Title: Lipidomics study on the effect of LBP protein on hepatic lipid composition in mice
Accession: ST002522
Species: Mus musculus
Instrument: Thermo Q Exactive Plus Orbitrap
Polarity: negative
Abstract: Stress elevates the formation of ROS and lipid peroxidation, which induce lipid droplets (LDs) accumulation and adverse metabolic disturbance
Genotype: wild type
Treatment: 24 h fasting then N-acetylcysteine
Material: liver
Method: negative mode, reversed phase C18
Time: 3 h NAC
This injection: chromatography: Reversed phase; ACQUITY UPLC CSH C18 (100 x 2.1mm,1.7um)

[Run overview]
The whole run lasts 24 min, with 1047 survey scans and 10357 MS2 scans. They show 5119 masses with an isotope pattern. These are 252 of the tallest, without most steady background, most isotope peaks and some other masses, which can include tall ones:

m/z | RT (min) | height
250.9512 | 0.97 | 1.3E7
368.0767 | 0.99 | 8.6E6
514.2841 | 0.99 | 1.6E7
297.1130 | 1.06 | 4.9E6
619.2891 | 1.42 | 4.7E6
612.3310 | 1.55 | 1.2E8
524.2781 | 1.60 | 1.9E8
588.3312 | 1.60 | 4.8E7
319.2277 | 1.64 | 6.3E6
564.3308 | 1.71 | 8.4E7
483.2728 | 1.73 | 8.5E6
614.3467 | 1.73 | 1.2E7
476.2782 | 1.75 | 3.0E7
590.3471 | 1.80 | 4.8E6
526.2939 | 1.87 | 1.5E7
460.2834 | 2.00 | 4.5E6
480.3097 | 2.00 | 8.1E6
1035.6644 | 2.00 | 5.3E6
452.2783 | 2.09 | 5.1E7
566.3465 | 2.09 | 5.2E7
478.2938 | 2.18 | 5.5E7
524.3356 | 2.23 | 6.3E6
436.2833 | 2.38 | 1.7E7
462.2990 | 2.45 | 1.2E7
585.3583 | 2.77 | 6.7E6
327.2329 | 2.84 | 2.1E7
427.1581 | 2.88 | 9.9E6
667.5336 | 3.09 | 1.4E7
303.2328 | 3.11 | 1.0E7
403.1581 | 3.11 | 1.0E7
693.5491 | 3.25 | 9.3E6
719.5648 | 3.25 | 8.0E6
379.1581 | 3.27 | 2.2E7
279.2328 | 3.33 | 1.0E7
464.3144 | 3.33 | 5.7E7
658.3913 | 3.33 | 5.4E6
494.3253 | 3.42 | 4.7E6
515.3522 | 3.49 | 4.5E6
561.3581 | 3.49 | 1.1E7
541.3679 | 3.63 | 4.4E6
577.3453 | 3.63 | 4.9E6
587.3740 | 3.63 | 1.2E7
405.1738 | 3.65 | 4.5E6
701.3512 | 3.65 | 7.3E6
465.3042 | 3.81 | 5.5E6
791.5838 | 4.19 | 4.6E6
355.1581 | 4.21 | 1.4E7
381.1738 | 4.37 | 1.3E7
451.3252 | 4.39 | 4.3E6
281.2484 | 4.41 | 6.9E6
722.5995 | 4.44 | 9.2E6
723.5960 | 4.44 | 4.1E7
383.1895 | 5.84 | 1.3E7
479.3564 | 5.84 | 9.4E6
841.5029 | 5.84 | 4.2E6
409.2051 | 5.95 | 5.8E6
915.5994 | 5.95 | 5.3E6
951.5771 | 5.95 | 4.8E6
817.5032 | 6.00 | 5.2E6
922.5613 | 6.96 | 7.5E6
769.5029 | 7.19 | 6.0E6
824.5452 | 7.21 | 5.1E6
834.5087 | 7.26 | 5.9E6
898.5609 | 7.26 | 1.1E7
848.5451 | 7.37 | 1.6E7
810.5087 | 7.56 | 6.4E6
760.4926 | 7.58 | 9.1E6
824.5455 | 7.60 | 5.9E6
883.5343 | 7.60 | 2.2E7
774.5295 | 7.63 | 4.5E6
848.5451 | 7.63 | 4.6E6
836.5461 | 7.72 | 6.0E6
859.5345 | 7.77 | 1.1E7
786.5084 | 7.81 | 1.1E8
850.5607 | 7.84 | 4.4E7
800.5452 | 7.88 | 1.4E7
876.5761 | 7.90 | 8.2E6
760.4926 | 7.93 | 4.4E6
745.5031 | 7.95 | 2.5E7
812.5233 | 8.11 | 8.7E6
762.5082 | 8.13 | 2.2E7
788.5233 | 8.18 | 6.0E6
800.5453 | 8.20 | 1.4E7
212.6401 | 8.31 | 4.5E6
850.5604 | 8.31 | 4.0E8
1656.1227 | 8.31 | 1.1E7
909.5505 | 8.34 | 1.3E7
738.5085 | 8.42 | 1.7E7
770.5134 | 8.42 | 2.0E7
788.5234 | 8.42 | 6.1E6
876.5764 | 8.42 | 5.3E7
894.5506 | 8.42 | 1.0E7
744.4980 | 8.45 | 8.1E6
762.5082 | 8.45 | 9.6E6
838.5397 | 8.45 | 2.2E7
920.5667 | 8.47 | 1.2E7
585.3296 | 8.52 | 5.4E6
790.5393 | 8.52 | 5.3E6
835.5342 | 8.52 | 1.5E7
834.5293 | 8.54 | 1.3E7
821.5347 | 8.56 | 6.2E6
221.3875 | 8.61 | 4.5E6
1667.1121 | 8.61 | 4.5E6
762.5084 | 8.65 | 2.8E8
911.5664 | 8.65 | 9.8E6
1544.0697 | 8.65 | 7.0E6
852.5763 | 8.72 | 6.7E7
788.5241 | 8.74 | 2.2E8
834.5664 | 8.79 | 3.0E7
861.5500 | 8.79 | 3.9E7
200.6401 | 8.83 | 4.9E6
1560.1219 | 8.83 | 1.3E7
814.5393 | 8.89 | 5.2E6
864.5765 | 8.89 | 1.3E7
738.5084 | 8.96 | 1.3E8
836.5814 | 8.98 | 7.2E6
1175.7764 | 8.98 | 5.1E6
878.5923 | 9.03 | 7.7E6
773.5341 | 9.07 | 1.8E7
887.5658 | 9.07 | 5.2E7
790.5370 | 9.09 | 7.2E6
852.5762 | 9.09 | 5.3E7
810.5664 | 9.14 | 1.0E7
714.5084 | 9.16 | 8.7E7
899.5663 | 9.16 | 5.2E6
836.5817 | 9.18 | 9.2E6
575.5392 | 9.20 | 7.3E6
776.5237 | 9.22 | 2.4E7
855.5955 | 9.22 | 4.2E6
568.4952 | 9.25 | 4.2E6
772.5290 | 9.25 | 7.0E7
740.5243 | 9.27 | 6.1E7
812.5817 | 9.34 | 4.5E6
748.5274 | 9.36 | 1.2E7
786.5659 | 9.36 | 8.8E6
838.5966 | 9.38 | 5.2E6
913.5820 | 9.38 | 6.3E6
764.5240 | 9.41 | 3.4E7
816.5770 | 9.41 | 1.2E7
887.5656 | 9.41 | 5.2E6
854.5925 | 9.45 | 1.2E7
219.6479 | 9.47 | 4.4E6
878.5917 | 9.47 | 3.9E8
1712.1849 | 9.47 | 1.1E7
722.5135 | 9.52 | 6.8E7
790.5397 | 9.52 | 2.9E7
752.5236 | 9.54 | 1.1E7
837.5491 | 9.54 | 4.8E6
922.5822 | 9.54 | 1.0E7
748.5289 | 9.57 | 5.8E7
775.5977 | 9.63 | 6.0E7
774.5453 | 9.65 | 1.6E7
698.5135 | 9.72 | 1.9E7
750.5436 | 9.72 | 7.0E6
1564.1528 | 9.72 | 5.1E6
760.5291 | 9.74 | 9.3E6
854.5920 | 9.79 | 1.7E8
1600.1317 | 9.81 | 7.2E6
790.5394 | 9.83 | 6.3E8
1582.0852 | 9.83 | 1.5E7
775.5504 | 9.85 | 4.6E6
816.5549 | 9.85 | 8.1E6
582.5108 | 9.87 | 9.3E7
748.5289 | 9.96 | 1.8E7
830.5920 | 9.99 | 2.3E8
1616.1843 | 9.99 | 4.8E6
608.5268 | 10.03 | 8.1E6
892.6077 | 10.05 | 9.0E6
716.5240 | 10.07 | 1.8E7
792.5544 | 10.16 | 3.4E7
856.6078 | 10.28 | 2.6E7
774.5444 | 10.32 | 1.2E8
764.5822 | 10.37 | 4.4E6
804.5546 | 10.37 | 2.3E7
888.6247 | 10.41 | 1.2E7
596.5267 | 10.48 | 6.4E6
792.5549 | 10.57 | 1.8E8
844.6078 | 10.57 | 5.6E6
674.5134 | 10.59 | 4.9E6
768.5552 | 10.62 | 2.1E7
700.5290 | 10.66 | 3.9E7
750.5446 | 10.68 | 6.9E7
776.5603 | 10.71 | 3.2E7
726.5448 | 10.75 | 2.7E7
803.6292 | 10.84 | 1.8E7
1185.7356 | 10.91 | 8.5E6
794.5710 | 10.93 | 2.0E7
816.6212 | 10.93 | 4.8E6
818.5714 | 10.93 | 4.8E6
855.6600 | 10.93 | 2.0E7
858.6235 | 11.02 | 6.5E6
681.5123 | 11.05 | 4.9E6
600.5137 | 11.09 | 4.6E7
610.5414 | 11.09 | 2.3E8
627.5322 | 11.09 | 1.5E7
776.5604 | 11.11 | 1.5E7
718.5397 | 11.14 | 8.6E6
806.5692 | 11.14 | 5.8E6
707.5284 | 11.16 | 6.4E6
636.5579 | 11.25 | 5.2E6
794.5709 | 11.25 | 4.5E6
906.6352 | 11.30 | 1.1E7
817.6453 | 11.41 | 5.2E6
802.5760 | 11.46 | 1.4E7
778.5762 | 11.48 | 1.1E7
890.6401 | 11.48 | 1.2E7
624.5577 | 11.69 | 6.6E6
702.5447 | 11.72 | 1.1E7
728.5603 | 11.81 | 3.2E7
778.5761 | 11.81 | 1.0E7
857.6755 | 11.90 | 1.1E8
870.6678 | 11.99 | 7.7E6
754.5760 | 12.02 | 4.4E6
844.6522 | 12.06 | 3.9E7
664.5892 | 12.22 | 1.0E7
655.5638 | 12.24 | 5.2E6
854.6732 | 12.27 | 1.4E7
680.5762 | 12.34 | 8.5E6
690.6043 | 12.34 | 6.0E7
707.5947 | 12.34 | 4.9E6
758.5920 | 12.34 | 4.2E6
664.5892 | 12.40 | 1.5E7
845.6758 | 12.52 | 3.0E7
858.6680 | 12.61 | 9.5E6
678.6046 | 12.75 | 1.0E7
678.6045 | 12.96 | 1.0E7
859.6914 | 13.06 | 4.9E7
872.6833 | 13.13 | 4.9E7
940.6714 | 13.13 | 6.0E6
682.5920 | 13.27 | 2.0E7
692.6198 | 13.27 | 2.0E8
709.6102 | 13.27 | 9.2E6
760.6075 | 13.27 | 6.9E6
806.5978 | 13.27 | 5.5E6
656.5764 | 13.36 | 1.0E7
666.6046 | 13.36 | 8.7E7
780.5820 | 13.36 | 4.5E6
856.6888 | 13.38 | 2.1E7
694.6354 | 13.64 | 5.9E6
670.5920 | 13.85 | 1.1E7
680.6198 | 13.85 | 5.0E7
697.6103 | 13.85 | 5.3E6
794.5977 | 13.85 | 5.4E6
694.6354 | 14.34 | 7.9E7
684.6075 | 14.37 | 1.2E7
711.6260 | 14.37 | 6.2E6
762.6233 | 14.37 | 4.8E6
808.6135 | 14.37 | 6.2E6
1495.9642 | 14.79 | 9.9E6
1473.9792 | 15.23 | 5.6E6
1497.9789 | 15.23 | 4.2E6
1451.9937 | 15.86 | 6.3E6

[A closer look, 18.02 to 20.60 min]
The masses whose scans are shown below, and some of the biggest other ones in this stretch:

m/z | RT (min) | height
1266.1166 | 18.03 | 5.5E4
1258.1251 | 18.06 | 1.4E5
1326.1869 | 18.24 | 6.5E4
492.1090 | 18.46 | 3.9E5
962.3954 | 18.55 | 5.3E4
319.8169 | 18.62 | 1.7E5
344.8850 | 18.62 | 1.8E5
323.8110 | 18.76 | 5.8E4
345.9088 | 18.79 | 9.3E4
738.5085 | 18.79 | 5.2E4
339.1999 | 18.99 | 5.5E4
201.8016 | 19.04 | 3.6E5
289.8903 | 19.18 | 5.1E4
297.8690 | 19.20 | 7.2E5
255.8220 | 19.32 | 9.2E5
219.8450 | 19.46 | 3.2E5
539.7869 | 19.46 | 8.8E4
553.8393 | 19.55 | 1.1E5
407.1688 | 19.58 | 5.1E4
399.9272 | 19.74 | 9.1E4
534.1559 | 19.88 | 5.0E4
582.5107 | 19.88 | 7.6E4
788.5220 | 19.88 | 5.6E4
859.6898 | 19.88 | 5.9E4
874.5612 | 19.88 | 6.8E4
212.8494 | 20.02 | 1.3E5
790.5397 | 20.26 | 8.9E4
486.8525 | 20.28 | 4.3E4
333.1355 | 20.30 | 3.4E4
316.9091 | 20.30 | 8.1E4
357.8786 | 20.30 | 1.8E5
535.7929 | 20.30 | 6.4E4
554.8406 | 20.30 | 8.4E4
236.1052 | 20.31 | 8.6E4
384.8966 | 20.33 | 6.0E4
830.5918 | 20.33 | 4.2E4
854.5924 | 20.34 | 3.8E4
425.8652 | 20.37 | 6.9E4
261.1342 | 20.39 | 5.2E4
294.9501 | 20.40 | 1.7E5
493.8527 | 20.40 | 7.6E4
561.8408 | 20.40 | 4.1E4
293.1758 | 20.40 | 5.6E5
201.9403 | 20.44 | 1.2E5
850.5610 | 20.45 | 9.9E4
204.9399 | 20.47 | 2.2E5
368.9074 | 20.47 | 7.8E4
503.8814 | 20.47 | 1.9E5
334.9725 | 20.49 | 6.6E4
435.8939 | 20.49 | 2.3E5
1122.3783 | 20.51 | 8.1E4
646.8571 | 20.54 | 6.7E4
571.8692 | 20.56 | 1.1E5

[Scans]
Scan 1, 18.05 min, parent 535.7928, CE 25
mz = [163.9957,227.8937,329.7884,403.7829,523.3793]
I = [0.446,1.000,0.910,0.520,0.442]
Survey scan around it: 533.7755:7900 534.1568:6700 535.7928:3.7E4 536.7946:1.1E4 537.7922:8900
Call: Likely inorganic or metal-containing ion. Estimated probability 0.65.

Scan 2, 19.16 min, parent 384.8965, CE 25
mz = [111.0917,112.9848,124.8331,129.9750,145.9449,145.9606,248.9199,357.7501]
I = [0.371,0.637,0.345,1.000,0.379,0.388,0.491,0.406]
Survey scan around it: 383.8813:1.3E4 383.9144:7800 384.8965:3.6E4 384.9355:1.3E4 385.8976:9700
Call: Likely inorganic or metal-containing ion. Estimated probability 0.65.

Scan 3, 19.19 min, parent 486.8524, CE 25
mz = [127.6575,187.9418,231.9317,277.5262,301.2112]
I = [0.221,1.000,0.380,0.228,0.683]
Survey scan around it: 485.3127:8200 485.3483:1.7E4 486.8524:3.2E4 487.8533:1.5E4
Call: Likely inorganic or metal-containing ion. This scan alone may not settle the call. Estimated probability 0.78.

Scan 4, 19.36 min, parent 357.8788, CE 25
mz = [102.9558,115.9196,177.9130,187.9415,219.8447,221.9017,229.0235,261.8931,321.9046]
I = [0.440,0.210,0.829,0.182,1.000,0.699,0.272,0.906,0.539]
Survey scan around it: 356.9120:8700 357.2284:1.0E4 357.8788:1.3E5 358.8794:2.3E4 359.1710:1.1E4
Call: Likely inorganic or metal-containing ion. Estimated probability 0.80.

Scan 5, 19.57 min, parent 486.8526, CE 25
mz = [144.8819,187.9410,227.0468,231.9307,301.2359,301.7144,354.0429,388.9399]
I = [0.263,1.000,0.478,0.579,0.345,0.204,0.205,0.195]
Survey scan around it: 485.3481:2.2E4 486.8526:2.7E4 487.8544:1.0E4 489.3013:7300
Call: Likely inorganic or metal-containing ion. Estimated probability 0.65.

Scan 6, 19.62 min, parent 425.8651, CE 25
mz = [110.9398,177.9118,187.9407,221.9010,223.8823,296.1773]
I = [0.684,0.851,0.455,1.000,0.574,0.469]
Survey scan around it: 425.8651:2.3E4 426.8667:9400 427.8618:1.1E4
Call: Likely inorganic or metal-containing ion. Estimated probability 0.65.

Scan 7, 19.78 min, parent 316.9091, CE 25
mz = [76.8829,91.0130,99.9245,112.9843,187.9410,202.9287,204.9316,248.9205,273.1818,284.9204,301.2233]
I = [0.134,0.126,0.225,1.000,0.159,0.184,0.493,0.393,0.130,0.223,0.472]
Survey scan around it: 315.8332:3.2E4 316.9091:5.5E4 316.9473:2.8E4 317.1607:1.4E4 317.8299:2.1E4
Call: Likely inorganic or metal-containing ion. Estimated probability 0.80.

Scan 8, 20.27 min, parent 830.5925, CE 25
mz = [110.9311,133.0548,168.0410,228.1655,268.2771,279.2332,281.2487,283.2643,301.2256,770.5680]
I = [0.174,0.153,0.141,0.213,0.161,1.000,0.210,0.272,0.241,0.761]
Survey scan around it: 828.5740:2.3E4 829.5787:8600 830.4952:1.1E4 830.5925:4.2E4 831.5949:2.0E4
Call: Lipid: PC 36:2 (C44H84NO8P, [M+HCOO]-).

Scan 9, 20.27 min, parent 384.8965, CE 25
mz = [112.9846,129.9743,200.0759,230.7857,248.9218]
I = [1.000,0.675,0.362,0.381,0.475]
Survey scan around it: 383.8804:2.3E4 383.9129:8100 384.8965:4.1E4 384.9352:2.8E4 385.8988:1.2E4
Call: Likely inorganic or metal-containing ion. Estimated probability 0.65.

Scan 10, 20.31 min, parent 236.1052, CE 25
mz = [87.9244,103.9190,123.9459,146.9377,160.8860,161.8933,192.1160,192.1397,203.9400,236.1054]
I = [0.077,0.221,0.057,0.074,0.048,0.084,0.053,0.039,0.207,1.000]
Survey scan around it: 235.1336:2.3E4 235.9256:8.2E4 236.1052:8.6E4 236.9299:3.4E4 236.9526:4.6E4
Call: Likely inorganic or metal-containing ion. Estimated probability 0.80.

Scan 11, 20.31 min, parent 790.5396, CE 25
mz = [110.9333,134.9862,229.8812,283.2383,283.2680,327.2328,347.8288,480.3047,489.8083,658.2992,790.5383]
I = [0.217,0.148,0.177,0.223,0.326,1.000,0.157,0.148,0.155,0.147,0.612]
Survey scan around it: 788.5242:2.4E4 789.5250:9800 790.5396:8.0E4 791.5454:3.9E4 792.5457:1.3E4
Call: Ion formula C45H77NO8P-; adduct and structure open. This scan alone may not settle the call.

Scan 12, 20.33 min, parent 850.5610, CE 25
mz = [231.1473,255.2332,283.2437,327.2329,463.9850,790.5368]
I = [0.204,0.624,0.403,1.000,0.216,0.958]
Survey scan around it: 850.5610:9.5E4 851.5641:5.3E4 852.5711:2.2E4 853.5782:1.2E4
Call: PC 16:0_22:6, C46H80NO8P, [M+HCOO]-; phosphatidylcholine by its class-specific fragments.

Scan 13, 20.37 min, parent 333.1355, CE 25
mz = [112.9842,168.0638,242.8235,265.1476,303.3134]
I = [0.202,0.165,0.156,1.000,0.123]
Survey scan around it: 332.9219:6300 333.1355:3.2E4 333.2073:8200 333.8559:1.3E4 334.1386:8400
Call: Best ion formula, uncertain: C13H26NaO6S-. This ion alone may not settle the call. Estimated probability 0.67.

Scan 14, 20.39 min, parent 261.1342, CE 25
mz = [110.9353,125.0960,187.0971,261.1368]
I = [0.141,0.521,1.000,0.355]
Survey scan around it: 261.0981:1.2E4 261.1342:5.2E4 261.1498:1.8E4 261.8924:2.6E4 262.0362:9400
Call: Ion formula C12H21O6-; adduct and structure open. Estimated probability 0.94.

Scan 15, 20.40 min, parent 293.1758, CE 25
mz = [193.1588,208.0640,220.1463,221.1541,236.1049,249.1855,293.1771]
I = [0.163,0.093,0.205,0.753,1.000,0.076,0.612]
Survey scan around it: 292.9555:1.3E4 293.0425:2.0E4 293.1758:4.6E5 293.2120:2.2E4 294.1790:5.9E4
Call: Ion formula C17H25O4-; adduct and structure open. Estimated probability 1.00.

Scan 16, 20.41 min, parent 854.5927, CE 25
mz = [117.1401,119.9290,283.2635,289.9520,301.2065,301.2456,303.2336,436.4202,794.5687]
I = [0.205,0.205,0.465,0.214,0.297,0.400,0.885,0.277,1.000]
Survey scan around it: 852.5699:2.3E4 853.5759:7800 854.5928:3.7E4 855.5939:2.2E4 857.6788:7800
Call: PC 18:0_20:4, C46H84NO8P, [M+HCOO]-; phosphatidylcholine by its class-specific fragments.

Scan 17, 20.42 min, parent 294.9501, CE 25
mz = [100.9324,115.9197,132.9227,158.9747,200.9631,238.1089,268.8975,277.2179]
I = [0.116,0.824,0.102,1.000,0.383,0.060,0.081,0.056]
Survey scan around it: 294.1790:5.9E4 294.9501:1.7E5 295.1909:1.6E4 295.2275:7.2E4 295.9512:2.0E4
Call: Likely inorganic or metal-containing ion. Estimated probability 0.80.

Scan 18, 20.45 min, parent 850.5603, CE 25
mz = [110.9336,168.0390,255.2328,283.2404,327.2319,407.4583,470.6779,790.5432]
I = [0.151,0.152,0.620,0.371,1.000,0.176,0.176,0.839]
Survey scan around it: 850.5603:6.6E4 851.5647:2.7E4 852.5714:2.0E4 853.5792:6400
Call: phosphatidylcholine; PC 16:0_22:6; C46H80NO8P; [M+HCOO]-.

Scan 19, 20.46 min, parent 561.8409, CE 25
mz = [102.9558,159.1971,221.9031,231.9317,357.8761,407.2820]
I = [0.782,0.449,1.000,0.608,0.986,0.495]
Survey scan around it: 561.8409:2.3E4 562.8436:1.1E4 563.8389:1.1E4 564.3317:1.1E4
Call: Likely inorganic or metal-containing ion. Estimated probability 0.65.

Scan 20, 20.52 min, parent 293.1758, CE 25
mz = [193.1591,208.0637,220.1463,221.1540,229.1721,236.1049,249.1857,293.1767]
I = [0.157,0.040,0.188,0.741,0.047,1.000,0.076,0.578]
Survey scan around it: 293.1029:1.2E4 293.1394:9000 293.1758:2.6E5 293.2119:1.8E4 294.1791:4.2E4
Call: Ion formula C17H25O4-; adduct and structure open. Estimated probability 1.00.

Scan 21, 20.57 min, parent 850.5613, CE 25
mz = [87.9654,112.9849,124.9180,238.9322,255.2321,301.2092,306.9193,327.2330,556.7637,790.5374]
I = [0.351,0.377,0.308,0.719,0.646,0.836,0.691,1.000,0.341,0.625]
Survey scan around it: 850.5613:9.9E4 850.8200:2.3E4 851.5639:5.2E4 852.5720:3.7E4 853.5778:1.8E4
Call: Fragments are those of a phosphatidylcholine. Mass fits PC 16:0_22:6, C46H80NO8P, as [M+HCOO]-.

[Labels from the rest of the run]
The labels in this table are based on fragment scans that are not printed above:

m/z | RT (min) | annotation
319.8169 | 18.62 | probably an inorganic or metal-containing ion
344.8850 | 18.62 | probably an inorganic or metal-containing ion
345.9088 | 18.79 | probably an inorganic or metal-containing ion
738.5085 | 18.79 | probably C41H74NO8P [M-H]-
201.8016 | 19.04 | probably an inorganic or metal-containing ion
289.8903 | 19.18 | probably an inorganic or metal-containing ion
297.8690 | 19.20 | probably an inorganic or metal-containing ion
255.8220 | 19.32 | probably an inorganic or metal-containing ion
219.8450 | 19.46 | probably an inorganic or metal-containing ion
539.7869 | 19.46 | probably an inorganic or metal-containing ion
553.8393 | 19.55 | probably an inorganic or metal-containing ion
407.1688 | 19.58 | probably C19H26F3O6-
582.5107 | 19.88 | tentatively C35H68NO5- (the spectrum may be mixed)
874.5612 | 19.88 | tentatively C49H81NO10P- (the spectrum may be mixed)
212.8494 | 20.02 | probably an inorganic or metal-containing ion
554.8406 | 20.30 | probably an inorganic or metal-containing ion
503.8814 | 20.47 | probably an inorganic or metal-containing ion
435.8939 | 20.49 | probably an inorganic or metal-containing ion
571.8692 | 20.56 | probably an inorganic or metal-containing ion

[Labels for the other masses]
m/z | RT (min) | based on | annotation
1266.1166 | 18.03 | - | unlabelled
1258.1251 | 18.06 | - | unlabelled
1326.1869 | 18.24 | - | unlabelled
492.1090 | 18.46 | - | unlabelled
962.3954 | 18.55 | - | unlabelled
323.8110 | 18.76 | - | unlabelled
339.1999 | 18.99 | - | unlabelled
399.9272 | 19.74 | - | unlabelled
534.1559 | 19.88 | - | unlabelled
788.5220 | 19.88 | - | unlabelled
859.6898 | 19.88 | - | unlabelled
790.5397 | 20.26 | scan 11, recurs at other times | probably C45H77NO8P- (perhaps background, or a peak's tail)
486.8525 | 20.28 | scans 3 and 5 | probably an inorganic or metal-containing ion
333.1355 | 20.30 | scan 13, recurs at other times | tentatively C13H26NaO6S- (perhaps background, or a peak's tail)
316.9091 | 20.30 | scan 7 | probably an inorganic or metal-containing ion
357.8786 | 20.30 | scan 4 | probably an inorganic or metal-containing ion
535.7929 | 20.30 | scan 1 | probably an inorganic or metal-containing ion
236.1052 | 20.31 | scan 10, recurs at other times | probably an inorganic or metal-containing ion (perhaps background, or a peak's tail)
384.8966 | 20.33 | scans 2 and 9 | probably an inorganic or metal-containing ion
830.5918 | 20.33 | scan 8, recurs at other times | PC 36:2, C44H84NO8P [M+HCOO]- (perhaps background, or a peak's tail)
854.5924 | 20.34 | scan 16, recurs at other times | PC 18:0_20:4, C46H84NO8P [M+HCOO]- (perhaps background, or a peak's tail)
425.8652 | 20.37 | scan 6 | probably an inorganic or metal-containing ion
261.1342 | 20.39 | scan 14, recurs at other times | C12H21O6- (perhaps background, or a peak's tail)
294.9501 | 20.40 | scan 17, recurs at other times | probably an inorganic or metal-containing ion (perhaps background, or a peak's tail)
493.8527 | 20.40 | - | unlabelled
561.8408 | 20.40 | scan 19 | probably an inorganic or metal-containing ion
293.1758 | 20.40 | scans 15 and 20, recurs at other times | C17H25O4- (perhaps background, or a peak's tail)
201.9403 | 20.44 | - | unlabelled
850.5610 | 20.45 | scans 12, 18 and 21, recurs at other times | PC 16:0_22:6, C46H80NO8P [M+HCOO]- (perhaps background, or a peak's tail)
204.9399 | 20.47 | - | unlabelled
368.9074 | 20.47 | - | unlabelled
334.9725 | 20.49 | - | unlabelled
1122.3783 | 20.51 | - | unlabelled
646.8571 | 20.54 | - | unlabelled